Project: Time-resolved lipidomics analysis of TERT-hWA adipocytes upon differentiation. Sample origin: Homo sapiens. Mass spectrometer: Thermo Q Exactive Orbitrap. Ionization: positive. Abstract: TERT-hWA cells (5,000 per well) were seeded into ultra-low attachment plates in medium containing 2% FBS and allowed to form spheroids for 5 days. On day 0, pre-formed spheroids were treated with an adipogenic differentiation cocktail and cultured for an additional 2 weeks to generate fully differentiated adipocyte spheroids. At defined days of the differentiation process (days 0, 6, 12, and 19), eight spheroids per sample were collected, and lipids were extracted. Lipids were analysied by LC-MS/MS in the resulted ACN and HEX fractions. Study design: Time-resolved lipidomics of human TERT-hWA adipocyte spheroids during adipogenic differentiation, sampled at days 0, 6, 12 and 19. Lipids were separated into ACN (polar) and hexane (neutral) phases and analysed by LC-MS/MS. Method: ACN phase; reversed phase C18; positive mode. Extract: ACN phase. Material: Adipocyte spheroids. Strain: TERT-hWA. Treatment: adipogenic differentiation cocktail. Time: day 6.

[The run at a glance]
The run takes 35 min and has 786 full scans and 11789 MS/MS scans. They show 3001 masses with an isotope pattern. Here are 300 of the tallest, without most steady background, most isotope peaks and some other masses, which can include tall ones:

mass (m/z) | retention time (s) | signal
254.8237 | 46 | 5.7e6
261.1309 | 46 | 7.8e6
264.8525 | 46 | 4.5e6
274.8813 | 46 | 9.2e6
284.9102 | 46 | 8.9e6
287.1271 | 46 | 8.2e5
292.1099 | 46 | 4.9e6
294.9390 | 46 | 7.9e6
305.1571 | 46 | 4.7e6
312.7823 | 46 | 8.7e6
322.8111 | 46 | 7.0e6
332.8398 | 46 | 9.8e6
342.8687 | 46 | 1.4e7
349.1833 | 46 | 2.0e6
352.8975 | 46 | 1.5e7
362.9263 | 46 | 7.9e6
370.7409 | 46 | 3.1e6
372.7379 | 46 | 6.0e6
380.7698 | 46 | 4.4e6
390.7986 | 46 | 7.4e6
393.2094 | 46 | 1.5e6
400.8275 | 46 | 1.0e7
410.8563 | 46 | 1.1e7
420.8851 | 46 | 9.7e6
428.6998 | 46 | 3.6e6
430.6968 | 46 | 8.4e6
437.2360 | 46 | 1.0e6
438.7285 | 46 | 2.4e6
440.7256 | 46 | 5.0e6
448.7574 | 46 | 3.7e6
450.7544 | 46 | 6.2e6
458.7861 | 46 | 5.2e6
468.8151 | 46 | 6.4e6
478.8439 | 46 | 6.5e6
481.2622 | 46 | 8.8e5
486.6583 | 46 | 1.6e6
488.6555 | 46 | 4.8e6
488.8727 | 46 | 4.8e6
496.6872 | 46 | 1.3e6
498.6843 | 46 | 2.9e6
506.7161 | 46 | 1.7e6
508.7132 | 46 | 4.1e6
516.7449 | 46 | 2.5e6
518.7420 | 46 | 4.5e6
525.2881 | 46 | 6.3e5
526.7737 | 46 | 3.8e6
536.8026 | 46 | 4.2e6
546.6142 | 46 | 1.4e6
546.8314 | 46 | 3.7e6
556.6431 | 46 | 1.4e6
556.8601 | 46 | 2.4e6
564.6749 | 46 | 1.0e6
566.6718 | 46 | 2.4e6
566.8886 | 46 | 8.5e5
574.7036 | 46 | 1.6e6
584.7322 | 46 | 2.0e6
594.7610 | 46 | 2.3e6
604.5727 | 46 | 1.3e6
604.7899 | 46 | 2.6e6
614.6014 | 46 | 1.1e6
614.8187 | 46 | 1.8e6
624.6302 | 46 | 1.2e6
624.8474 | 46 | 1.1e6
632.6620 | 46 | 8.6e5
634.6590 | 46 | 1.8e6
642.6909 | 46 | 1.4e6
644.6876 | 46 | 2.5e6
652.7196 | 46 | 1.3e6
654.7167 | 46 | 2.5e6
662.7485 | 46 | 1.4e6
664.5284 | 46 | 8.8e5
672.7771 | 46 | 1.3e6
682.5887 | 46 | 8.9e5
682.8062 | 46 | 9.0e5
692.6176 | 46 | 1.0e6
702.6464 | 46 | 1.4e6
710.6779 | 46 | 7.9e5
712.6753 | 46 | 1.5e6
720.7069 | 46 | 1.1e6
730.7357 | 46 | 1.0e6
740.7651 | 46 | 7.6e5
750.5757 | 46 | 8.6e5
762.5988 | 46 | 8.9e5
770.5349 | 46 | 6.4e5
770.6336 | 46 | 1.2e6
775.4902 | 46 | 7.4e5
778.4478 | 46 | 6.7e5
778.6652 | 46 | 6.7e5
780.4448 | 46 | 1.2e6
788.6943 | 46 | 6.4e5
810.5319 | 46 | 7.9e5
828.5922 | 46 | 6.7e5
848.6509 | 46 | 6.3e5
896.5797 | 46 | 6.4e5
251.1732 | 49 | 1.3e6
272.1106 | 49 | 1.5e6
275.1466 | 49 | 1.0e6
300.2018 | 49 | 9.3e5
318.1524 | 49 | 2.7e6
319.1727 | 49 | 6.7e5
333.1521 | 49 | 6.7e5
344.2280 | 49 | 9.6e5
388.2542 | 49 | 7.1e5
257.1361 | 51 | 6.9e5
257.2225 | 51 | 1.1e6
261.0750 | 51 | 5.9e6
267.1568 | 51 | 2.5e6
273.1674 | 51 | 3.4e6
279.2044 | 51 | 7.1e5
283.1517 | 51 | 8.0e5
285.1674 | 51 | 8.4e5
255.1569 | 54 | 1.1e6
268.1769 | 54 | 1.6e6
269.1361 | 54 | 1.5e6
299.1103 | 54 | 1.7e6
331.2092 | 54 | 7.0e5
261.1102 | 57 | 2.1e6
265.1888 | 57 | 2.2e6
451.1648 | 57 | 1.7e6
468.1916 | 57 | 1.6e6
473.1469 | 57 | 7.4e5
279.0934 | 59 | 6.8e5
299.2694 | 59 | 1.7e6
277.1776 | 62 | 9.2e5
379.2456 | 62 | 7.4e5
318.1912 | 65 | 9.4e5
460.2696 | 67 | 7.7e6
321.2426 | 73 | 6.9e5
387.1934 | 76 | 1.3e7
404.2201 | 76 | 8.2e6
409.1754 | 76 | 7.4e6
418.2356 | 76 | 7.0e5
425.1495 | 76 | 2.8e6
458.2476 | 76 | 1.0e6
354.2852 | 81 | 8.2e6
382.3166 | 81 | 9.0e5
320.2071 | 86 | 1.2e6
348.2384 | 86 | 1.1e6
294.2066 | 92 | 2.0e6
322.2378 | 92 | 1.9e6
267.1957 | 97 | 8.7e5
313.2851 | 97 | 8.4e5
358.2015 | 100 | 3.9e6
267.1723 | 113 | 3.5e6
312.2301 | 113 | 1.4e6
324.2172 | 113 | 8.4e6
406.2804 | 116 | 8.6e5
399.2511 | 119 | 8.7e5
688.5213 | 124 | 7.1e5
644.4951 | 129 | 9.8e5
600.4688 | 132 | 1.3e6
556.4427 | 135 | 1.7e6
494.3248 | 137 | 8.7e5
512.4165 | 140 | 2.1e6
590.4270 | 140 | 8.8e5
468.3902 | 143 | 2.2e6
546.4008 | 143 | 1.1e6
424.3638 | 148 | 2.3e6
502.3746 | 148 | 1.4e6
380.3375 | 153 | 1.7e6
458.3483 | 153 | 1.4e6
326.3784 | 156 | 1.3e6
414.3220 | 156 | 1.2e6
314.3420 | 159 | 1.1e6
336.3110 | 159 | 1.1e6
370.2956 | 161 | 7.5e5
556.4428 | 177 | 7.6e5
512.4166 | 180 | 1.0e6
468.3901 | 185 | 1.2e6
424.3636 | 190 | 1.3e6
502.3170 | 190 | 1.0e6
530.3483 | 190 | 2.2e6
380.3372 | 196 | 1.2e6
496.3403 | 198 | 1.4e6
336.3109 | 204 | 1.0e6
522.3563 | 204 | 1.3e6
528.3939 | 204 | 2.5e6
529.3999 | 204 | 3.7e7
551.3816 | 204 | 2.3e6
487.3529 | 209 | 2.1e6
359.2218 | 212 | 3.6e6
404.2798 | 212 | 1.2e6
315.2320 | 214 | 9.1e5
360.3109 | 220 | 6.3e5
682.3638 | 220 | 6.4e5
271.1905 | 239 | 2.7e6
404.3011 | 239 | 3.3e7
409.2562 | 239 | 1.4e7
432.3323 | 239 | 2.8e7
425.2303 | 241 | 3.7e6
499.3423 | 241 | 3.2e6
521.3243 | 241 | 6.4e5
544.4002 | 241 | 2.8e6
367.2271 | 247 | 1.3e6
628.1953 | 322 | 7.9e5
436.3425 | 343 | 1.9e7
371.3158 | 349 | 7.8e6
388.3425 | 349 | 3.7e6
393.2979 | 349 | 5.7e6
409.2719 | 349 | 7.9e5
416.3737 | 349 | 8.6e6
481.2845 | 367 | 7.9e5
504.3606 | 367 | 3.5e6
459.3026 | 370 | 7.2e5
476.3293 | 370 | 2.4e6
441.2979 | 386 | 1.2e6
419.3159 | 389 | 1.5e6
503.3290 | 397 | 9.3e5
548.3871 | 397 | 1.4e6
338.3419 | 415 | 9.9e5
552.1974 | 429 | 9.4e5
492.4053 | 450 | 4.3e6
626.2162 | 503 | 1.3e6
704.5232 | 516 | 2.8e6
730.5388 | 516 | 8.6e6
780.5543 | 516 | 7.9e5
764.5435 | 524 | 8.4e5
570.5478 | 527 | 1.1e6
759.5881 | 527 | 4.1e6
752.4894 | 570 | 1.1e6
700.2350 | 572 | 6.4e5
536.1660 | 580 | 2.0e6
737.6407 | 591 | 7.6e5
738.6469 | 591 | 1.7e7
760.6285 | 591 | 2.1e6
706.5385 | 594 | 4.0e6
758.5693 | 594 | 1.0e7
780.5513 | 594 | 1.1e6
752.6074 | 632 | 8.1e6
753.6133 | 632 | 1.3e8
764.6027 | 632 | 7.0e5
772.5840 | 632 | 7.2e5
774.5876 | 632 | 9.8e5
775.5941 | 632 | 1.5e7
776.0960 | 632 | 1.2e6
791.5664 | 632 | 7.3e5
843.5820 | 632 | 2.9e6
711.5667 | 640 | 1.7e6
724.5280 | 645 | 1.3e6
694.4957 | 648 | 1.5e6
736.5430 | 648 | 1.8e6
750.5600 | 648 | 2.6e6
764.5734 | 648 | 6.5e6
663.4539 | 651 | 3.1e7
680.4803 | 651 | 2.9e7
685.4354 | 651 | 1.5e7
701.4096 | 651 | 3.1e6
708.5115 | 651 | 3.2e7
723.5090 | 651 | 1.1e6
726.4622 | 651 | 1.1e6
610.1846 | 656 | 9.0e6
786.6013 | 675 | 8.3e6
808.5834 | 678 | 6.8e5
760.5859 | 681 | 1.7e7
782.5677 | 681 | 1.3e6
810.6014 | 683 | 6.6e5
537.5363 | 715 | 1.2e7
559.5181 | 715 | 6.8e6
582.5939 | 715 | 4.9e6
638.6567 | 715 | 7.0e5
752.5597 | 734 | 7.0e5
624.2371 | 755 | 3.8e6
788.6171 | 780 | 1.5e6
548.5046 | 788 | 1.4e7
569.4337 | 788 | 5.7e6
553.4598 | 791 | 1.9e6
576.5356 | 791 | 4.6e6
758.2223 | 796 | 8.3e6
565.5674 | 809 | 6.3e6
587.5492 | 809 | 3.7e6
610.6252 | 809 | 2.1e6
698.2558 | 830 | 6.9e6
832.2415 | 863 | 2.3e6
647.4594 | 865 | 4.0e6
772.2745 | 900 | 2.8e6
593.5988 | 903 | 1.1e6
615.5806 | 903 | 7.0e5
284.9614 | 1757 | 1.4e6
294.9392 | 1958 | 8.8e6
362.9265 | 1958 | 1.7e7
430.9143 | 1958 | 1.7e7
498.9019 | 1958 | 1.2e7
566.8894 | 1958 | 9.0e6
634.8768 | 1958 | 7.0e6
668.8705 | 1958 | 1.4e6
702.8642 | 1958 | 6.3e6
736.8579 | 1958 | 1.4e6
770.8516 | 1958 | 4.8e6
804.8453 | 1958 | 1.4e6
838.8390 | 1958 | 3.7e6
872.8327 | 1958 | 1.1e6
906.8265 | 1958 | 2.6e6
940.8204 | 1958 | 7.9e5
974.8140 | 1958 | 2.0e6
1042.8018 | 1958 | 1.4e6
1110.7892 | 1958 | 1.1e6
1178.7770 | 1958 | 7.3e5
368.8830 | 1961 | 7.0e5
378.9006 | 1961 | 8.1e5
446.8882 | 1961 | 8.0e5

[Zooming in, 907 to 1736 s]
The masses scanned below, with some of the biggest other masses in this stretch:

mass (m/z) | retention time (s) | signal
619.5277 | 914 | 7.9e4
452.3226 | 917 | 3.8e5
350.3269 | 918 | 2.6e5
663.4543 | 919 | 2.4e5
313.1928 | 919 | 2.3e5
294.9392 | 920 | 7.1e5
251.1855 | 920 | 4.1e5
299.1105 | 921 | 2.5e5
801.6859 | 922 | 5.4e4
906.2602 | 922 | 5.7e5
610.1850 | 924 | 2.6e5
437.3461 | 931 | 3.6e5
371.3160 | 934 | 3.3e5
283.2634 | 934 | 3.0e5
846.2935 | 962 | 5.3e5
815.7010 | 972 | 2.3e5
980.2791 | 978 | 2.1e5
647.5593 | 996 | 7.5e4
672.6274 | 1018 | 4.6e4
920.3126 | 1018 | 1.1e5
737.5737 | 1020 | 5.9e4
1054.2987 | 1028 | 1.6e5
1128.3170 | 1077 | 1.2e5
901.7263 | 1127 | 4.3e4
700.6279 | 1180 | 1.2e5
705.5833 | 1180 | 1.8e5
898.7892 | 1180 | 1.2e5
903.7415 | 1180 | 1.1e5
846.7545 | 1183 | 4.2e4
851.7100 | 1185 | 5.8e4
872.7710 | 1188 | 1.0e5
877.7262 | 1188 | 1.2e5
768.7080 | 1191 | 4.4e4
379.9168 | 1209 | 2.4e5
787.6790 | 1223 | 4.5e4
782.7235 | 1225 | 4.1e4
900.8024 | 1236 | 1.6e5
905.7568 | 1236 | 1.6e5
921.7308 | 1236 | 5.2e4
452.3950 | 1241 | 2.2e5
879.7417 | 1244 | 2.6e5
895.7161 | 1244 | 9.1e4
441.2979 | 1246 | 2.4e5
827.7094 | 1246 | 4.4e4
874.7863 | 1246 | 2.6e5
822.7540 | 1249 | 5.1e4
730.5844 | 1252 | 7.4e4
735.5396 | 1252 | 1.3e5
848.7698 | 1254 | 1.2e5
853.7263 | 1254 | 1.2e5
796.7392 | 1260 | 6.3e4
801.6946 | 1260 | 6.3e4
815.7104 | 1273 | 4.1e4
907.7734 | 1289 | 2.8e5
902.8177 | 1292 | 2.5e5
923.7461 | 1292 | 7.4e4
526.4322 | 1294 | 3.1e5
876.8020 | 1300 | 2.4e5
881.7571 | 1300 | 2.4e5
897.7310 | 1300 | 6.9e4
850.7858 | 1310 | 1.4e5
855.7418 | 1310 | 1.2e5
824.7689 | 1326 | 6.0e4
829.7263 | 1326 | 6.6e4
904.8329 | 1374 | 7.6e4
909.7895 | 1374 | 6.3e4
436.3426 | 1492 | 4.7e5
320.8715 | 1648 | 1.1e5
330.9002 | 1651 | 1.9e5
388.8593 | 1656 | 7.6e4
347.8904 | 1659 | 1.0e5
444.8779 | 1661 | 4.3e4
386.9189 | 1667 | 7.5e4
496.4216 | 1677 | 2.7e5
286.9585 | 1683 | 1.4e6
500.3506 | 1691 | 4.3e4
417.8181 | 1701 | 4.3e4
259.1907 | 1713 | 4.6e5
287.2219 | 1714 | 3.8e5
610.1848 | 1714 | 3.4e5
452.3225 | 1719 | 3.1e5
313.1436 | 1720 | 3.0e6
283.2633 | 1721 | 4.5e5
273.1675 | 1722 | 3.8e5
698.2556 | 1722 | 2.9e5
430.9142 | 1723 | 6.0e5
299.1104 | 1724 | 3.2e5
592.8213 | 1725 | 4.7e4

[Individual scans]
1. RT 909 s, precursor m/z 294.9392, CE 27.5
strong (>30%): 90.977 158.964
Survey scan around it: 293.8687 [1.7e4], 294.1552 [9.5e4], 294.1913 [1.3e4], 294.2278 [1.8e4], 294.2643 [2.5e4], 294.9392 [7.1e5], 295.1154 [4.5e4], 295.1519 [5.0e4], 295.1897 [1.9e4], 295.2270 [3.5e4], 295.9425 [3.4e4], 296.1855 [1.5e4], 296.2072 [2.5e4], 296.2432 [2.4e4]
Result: Likely salt cluster ion. (p = 0.80)

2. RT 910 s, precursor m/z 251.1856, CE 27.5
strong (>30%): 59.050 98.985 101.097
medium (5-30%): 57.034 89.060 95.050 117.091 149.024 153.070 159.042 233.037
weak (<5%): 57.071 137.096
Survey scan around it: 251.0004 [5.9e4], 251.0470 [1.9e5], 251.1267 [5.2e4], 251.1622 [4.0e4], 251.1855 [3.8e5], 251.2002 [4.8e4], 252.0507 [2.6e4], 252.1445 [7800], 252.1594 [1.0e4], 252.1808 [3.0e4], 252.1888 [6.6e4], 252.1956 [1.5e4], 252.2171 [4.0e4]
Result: C12H27O5+; most likely C12H26O5 as [M+H]+. No structure assigned. (p = 0.98) The spectrum may be mixed.
Ranked candidates for C12H26O5 [M+H]+: Tetrapropylene glycol, CC(O)COC(C)COC(C)COC(C)CO: 0.31; 1-[2-[2-(2-hydroxypropoxy)propoxy]propoxy]propan-2-ol, CC(O)COCC(C)OCC(C)OCC(C)O: 0.06; 3-[3-[3-(3-hydroxypropoxy)propoxy]propoxy]propan-1-ol, OCCCOCCCOCCCOCCCO: 0.05; CC(O)COC(C)COCC(C)OCC(C)O: 0.03; other: 0.55

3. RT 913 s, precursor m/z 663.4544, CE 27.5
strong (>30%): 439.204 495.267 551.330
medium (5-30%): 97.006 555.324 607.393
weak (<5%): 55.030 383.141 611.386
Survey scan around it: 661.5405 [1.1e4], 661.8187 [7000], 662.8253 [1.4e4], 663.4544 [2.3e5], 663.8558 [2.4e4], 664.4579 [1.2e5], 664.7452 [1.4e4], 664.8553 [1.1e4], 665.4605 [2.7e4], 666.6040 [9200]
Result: [M+H]+ of C42H63O4P, probably Tris(2,4-di-tert-butylphenyl)phosphate, CC(C)(C)c1ccc(OP(=O)(Oc2ccc(C(C)(C)C)cc2C(C)(C)C)Oc2ccc(C(C)(C)C)cc2C(C)(C)C)c(C(C)(C)C)c1. (p = 0.77).
Ranked candidates for C42H63O4P [M+H]+: Tris(2,4-di-tert-butylphenyl)phosphate, CC(C)(C)c1ccc(OP(=O)(Oc2ccc(C(C)(C)C)cc2C(C)(C)C)Oc2ccc(C(C)(C)C)cc2C(C)(C)C)c(C(C)(C)C)c1: 0.77; tris(3,5-ditert-butylphenyl) phosphate, CC(C)(C)c1cc(OP(=O)(Oc2cc(C(C)(C)C)cc(C(C)(C)C)c2)Oc2cc(C(C)(C)C)cc(C(C)(C)C)c2)cc(C(C)(C)C)c1: 0.04; other: 0.19

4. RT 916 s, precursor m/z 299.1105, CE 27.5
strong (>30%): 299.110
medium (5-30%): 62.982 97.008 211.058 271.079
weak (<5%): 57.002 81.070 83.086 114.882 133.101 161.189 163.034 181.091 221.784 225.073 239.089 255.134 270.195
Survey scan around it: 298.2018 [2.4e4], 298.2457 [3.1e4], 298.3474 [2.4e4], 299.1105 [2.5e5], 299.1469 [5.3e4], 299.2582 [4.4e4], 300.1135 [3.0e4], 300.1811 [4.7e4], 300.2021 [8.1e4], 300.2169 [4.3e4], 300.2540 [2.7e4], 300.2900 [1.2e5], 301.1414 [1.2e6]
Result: Composition C12H20NaO7+; not identified further.

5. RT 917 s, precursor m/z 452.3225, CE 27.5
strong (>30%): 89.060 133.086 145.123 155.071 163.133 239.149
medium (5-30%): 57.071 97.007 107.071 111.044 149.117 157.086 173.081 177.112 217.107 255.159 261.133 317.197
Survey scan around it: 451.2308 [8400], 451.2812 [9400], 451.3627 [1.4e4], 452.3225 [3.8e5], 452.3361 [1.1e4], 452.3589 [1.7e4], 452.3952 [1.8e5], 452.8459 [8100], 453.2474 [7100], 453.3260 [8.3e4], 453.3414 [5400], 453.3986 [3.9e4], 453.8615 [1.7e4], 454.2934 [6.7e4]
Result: [M+NH4]+ of C22H42O8, probably Bis[2-(2-butoxyethoxy)ethyl] hexandioate, CCCCOCCOCCOC(=O)CCCCC(=O)OCCOCCOCCCC. (p = 0.72).
Ranked candidates for C22H42O8 [M+NH4]+: Bis[2-(2-butoxyethoxy)ethyl] hexandioate, CCCCOCCOCCOC(=O)CCCCC(=O)OCCOCCOCCCC: 0.72; other: 0.28

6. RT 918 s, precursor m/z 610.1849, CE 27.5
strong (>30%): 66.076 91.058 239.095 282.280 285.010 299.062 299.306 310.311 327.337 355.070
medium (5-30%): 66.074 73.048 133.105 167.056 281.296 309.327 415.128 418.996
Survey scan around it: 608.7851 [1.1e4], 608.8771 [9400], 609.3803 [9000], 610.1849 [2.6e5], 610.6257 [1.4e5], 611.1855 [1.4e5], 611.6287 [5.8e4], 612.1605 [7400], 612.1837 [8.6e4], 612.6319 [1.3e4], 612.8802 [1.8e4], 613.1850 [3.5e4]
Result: Likely siloxane background ion. A better scan would help confirm this. (p = 0.93)

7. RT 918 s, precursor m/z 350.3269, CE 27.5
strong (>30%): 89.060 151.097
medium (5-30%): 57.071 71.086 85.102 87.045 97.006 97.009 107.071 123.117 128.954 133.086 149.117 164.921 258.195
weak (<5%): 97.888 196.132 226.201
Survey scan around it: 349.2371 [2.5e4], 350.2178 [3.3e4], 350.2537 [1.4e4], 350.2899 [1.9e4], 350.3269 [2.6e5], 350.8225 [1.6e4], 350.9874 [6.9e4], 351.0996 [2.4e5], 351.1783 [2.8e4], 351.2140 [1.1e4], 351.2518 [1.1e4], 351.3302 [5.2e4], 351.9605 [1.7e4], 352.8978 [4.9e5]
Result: C19H44NO4+; most likely C19H40O4 as [M+NH4]+. No structure assigned. (p = 0.90).
Ranked candidates for C19H40O4 [M+NH4]+: 2-[2-(2-tridecoxyethoxy)ethoxy]ethanol, CCCCCCCCCCCCCOCCOCCOCCO: 0.50; 2-[2-(2-tridecan-2-yloxyethoxy)ethoxy]ethanol, CCCCCCCCCCCC(C)OCCOCCOCCO: 0.07; 2-[2-[2-(11-methyldodecoxy)ethoxy]ethoxy]ethanol, CC(C)CCCCCCCCCCOCCOCCOCCO: 0.03; other: 0.40

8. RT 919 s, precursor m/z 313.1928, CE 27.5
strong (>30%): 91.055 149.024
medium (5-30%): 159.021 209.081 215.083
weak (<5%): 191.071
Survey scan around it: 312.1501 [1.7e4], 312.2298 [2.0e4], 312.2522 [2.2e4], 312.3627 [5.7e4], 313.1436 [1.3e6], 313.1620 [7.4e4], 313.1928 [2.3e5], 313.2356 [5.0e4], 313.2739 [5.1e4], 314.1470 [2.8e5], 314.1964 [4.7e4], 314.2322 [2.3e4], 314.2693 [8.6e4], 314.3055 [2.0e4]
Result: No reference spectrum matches. Candidate ion formulas, none certain: C17H30O3P+ 0.34. Fragments with one fitting formula: 91.055 C7H7+. Often a marker: 91.055 (benzyl or tropylium); isomers are possible. The spectrum may be mixed.

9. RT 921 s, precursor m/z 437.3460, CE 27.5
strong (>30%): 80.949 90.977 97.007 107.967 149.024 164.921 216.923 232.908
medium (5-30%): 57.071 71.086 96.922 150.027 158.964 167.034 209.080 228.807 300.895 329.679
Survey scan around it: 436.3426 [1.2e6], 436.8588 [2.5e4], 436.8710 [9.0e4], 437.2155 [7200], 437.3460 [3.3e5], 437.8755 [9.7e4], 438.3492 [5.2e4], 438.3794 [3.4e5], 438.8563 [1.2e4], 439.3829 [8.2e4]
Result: Composition C26H46NO4+; not identified further. The selected precursor is its M+1 isotope peak.

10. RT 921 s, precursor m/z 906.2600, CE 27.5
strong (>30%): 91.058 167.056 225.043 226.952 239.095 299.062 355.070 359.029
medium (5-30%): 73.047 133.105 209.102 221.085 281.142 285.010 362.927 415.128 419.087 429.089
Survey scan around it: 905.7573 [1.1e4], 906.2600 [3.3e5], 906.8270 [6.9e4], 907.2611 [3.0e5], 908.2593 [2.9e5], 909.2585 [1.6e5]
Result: Likely siloxane background ion. (p = 0.95)

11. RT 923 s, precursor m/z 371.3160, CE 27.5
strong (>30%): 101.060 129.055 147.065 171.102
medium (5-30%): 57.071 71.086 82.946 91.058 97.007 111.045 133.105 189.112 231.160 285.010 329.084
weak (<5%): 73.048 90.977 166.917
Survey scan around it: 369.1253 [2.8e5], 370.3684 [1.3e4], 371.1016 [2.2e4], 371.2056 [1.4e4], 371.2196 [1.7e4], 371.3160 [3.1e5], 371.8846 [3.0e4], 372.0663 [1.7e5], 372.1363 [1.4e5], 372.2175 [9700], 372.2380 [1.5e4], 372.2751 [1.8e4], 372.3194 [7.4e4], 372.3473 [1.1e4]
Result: [M+H]+ of C22H42O4; best candidate, uncertain: Di(2-ethylhexyl) adipate, CCCCC(CC)COC(=O)CCCCC(=O)OCC(CC)CCCC. (p = 0.66).
Ranked candidates for C22H42O4 [M+H]+: Di(2-ethylhexyl) adipate, CCCCC(CC)COC(=O)CCCCC(=O)OCC(CC)CCCC: 0.66; Dioctyl adipate, CCCCCCCCOC(=O)CCCCC(=O)OCCCCCCCC: 0.08; other: 0.26

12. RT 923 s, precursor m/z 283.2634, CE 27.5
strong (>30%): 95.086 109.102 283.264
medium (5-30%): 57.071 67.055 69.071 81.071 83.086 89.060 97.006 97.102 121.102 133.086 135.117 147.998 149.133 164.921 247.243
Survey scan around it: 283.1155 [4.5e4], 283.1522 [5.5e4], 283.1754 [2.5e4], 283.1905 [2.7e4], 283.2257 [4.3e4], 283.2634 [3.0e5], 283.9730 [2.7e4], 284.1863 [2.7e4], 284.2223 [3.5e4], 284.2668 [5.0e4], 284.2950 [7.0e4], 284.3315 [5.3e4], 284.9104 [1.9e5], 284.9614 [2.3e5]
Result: C18H35O2+; most likely C18H34O2 as [M+H]+. No structure assigned. (p = 0.79)

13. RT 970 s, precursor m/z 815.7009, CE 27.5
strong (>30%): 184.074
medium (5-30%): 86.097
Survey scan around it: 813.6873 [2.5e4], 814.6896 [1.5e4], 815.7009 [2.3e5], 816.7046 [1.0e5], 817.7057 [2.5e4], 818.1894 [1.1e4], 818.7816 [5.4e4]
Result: sphingomyelin; SM 42:1;O2; C47H95N2O6P; [M+H]+.

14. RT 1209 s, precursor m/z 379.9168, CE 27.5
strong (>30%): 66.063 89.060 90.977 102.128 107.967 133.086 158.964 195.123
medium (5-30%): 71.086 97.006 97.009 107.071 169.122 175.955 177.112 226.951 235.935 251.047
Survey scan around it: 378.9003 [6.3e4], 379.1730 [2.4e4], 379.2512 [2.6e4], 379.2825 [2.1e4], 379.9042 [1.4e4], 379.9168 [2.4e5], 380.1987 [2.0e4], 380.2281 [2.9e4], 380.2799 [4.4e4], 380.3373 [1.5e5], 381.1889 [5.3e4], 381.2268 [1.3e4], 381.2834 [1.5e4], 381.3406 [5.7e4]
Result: Likely salt cluster ion: C4H4NO11Na6+. (p = 0.87) The spectrum may be mixed.

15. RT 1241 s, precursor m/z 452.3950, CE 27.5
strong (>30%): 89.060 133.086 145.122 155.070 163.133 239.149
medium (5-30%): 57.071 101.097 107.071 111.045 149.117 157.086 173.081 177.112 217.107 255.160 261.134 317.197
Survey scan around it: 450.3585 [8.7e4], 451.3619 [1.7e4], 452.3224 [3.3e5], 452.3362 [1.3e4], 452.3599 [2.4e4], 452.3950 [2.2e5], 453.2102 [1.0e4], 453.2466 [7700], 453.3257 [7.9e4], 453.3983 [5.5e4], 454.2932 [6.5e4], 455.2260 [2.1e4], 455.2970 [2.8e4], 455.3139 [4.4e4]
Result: C24H54NO6+; most likely C24H50O6 as [M+NH4]+. No structure assigned. (p = 0.80) The spectrum may be mixed.
Ranked candidates for C24H50O6 [M+NH4]+: CCCCCCCCCCCCCCOCCOCCOCCOCCOCCO: 0.15; CCCCCCCCCCOCCOCCOCCOCCOCCOCCCC: 0.09; other: 0.76

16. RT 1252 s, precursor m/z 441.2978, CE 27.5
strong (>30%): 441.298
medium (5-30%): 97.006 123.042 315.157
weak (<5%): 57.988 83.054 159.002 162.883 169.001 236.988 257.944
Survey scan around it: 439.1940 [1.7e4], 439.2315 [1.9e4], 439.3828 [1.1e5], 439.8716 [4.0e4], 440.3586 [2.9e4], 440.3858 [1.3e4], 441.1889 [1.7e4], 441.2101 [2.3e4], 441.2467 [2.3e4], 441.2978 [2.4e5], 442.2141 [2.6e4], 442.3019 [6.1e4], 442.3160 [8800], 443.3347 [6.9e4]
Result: C26H42NaO4+; most likely C26H42O4 as [M+Na]+. No structure assigned. Another ion of the same compound would help confirm this. (p = 0.91)

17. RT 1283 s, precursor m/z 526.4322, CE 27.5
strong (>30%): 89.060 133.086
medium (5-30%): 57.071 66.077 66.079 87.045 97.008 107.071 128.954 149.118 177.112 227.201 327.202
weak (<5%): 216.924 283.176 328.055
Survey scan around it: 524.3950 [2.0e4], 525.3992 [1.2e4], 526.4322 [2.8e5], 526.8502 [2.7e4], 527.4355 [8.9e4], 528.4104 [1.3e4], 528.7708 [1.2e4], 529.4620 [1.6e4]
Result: Peaks explained: 327.202 C14H31O8+, 149.118 C7H17O3+, 107.071 C4H11O3+. C27H60NO8+; most likely C27H56O8 as [M+NH4]+. No structure assigned. (p = 0.90).
Ranked candidates for C27H56O8 [M+NH4]+: CCCCCCCCCCCCCOCCOCCOCCOCCOCCOCCOCCO: 0.27; CC(C)CCCCCCCCCCOCCOCCOCCOCCOCCOCCOCCO: 0.07; CCCCCCCCCCCC(C)OCCOCCOCCOCCOCCOCCOCCO (in silico): 0.04; other: 0.62

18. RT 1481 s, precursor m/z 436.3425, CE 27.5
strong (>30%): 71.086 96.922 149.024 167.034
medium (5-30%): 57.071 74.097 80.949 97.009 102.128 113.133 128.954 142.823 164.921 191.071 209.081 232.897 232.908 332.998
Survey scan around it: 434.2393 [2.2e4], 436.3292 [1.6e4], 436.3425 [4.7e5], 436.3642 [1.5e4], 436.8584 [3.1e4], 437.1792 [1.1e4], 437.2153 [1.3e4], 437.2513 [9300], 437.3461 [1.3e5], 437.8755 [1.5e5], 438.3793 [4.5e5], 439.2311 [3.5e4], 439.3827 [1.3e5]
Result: Composition C26H46NO4+; not identified further. (p = 0.99)

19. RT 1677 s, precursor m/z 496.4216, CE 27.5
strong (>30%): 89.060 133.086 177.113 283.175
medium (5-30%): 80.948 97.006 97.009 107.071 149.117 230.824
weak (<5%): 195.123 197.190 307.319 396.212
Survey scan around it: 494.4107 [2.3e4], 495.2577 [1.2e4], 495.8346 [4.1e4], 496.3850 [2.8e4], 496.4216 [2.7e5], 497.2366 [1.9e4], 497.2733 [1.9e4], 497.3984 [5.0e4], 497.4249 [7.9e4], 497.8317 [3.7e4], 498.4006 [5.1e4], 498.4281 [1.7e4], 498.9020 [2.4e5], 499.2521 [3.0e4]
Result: Peaks explained: 283.175 C12H27O7+, 149.117 C7H17O3+, 107.071 C4H11O3+. C26H58NO7+; most likely C26H54O7 as [M+NH4]+. No structure assigned. (p = 0.89)

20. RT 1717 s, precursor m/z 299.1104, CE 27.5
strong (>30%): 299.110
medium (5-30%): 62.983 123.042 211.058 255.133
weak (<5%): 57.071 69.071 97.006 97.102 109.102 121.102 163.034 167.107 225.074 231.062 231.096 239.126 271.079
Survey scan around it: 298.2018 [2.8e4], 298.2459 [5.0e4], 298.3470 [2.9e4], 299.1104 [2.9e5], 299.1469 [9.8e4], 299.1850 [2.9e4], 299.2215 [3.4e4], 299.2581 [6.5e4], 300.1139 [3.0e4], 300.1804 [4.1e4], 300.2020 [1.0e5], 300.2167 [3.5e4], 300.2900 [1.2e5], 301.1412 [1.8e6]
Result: C12H20NaO7+; most likely C12H20O7 as [M+Na]+. No structure assigned. (p = 0.90) Likely class: Carboxylic acids and derivatives. A better scan would help confirm this. The spectrum may be mixed.
Ranked candidates for C12H20O7 [M+Na]+: Triethyl citrate, CCOC(=O)CC(O)(CC(=O)OCC)C(=O)OCC: 0.38; CCOC(=O)C1OC(C)(OCC)OC1C(=O)OCC: 0.04; CCOC(=O)C(O)(C(=O)OCC)C(C)C1OCCO1: 0.03; other: 0.55

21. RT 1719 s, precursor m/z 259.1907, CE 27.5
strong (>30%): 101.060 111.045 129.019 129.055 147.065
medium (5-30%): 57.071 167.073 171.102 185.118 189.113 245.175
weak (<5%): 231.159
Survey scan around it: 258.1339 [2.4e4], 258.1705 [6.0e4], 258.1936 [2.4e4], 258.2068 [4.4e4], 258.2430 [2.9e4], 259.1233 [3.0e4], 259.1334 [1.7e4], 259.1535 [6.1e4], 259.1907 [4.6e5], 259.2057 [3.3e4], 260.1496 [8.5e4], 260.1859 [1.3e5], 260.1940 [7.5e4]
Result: C14H27O4+; most likely C14H26O4 as [M+H]+. No structure assigned. (p = 1.00) Likely class: Fatty Acyls.

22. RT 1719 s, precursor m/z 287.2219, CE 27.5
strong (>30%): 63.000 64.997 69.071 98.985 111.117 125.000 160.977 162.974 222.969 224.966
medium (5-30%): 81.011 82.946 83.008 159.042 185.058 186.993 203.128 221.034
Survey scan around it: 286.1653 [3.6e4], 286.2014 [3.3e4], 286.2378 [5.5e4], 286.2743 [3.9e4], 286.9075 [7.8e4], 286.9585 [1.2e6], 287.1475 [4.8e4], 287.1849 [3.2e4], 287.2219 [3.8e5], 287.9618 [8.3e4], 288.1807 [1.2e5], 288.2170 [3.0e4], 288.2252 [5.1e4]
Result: C16H31O4+; most likely C16H30O4 as [M+H]+. No structure assigned. Much of the strong signal is not assigned to this ion. The spectrum may be mixed.

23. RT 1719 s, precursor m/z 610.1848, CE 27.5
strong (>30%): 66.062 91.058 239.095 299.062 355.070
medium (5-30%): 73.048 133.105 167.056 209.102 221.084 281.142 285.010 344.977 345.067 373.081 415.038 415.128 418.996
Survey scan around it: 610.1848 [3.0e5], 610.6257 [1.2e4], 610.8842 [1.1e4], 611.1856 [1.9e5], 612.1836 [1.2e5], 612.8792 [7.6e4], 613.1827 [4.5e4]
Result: Likely siloxane background ion. (p = 0.95)

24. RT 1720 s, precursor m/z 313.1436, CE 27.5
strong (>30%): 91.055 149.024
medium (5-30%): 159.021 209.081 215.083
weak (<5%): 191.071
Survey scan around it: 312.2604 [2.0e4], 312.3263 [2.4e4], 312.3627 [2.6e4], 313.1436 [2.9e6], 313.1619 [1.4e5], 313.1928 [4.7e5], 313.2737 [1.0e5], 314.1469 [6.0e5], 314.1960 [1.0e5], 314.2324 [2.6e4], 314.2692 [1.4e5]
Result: Fragment formulas: 209.081 C11H13O4+, 191.071 C11H11O3+, 149.024 C8H5O3+, 91.055 C7H7+. [M+H]+ of C19H20O4; probably Benzyl butyl phthalate, CCCCOC(=O)c1ccccc1C(=O)OCc1ccccc1 or a near isomer. (p = 0.83) Likely class: Benzene and substituted derivatives.

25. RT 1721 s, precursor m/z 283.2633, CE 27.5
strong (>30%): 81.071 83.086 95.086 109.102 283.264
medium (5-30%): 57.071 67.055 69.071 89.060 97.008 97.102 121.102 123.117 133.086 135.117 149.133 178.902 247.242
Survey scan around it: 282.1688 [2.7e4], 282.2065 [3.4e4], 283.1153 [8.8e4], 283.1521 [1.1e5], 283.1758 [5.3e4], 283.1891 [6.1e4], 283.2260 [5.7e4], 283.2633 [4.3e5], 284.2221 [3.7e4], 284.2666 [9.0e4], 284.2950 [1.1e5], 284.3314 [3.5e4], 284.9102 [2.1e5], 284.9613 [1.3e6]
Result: C18H35O2+; most likely C18H34O2 as [M+H]+. No structure assigned. (p = 0.79)

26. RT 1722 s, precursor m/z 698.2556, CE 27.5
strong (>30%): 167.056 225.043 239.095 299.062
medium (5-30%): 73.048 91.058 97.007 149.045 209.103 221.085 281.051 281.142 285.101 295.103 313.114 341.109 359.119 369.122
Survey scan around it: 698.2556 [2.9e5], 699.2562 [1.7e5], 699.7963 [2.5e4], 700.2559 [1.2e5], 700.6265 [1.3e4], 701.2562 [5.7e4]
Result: Likely siloxane background ion. (p = 0.95)

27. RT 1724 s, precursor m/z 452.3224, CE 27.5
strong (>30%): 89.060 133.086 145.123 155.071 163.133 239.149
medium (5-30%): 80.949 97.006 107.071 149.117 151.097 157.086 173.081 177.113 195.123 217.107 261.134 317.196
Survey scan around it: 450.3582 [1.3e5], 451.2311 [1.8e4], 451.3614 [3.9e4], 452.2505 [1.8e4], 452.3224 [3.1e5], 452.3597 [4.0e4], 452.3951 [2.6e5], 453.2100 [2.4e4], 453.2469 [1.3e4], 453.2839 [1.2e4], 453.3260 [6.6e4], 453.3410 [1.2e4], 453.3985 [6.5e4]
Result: [M+NH4]+ of C22H42O8, probably Bis[2-(2-butoxyethoxy)ethyl] hexandioate, CCCCOCCOCCOC(=O)CCCCC(=O)OCCOCCOCCCC. (p = 0.71) The spectrum may be mixed.
Ranked candidates for C22H42O8 [M+NH4]+: Bis[2-(2-butoxyethoxy)ethyl] hexandioate, CCCCOCCOCCOC(=O)CCCCC(=O)OCCOCCOCCCC: 0.71; other: 0.29

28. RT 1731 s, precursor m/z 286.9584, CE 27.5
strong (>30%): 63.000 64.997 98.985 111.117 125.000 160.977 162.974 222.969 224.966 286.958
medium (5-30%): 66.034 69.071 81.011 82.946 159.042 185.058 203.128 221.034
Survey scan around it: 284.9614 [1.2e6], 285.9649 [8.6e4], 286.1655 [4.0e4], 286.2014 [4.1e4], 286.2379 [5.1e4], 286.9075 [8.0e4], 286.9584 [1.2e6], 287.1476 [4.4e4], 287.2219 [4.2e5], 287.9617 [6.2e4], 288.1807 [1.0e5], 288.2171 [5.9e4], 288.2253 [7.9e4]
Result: Composition C6H13Cl3O4P+; not identified further. The selected precursor is its M+2 isotope peak.

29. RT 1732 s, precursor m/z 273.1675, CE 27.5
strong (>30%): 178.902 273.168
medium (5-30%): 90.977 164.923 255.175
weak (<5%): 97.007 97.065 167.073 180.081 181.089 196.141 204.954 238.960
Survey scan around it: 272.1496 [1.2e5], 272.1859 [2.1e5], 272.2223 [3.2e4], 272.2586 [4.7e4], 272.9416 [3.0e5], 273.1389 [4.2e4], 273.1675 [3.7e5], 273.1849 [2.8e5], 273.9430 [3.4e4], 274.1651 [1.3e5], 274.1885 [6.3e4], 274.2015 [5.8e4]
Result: Composition C12H26NaO5+; not identified further. Another ion of the same compound would help confirm this. The spectrum may be mixed.

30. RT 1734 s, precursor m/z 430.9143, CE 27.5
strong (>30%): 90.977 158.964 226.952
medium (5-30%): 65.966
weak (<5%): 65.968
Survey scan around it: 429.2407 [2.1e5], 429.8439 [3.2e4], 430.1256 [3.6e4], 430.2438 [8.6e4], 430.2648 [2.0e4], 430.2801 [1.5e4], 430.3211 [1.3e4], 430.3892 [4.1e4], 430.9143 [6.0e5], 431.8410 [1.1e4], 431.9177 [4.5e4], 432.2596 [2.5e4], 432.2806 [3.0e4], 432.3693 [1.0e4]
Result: Likely salt cluster ion. (p = 0.84)

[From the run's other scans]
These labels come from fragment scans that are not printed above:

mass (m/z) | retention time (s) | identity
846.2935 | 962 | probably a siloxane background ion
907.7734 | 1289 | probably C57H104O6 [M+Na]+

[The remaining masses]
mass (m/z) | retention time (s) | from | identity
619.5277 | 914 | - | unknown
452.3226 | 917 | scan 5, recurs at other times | likely Bis[2-(2-butoxyethoxy)ethyl] hexandioate, C22H42O8 [M+NH4]+, usually a lab contaminant (perhaps background, or a peak's tail)
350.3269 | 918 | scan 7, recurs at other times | probably C19H40O4 [M+NH4]+ (perhaps background, or a peak's tail)
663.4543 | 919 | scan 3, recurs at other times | likely Tris(2,4-di-tert-butylphenyl)phosphate, C42H63O4P [M+H]+, usually a lab contaminant (perhaps background, or a peak's tail)
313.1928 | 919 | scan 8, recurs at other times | unknown (perhaps background, or a peak's tail)
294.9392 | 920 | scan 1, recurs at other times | probably a salt cluster ion (perhaps background, or a peak's tail)
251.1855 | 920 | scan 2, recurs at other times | probably C12H26O5 [M+H]+ (the spectrum may be mixed) (perhaps background, or a peak's tail)
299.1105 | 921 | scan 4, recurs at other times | probably C12H20NaO7+ (perhaps background, or a peak's tail)
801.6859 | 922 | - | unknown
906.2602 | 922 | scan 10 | probably a siloxane background ion
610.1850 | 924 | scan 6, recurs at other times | probably a siloxane background ion (perhaps background, or a peak's tail)
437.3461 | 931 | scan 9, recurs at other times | perhaps an isotope peak of C26H46NO4+ (perhaps background, or a peak's tail)
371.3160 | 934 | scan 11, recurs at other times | tentatively Di(2-ethylhexyl) adipate, C22H42O4 [M+H]+, usually a lab contaminant (perhaps background, or a peak's tail)
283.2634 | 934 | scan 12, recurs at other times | probably C18H34O2 [M+H]+ (perhaps background, or a peak's tail)
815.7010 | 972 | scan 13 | SM 42:1;O2, C47H95N2O6P [M+H]+
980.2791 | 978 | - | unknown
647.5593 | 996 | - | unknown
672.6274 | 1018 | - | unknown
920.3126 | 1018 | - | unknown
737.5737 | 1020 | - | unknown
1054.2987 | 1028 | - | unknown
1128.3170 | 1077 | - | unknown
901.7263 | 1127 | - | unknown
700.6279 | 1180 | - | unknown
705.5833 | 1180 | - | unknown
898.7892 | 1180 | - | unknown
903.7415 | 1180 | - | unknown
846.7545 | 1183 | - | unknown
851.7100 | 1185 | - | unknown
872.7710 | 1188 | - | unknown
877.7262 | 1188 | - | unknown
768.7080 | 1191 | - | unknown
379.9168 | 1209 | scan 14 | probably a salt cluster ion
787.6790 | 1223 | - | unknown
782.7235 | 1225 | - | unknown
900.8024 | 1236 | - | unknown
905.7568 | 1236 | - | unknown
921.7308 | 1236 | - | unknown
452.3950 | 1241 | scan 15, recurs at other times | probably C24H50O6 [M+NH4]+ (the spectrum may be mixed) (perhaps background, or a peak's tail)
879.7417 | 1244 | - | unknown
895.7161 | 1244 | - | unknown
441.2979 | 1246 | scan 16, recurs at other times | probably C26H42O4 [M+Na]+ (perhaps background, or a peak's tail)
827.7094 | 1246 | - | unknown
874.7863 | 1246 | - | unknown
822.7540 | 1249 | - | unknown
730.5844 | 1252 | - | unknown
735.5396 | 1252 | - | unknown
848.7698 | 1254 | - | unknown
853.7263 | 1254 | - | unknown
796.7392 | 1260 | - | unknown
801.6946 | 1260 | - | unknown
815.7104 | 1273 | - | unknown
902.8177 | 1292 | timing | probably [M+NH4]+ of the molecule that gives 907.7734 (C57H104O6)
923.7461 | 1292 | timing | probably [M+K]+ of the molecule that gives 907.7734 (C57H104O6)
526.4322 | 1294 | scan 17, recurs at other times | probably C27H56O8 [M+NH4]+ (perhaps background, or a peak's tail)
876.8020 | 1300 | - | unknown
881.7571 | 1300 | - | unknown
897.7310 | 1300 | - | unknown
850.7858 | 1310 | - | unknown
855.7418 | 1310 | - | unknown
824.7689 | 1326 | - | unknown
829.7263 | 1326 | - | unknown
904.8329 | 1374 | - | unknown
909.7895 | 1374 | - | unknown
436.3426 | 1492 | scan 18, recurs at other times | C26H46NO4+ (perhaps background, or a peak's tail)
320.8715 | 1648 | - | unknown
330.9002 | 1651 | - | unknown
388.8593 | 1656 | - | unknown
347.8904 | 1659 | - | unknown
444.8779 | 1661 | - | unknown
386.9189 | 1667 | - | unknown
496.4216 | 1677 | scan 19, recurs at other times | probably C26H54O7 [M+NH4]+ (perhaps background, or a peak's tail)
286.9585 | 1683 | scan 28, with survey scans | probably an isotope peak of 284.9614
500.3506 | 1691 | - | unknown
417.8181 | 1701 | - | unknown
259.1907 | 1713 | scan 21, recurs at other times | probably C14H26O4 [M+H]+ (perhaps background, or a peak's tail)
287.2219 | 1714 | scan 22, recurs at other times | probably C16H30O4 [M+H]+ (the spectrum may be mixed) (perhaps background, or a peak's tail)
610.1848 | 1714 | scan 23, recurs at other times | probably a siloxane background ion (perhaps background, or a peak's tail)
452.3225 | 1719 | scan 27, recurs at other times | likely Bis[2-(2-butoxyethoxy)ethyl] hexandioate, C22H42O8 [M+NH4]+ (the spectrum may be mixed), usually a lab contaminant (perhaps background, or a peak's tail)
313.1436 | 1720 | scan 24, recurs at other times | likely Benzyl butyl phthalate or an isomer, C19H20O4 [M+H]+, usually a lab contaminant (perhaps background, or a peak's tail)
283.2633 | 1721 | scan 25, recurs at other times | probably C18H34O2 [M+H]+ (perhaps background, or a peak's tail)
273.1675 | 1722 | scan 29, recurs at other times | probably C12H26NaO5+ (the spectrum may be mixed) (perhaps background, or a peak's tail)
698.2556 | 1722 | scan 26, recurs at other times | probably a siloxane background ion (perhaps background, or a peak's tail)
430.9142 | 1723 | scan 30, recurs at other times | probably a salt cluster ion (perhaps background, or a peak's tail)
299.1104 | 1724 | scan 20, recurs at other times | probably C12H20O7 [M+Na]+ (the spectrum may be mixed) (perhaps background, or a peak's tail)
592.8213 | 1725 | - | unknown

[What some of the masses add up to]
- At 1289 s, 3 masses probably come from one molecule, C57H104O6: 907.7734 [M+Na]+, 902.8177 [M+NH4]+ and 923.7461 [M+K]+.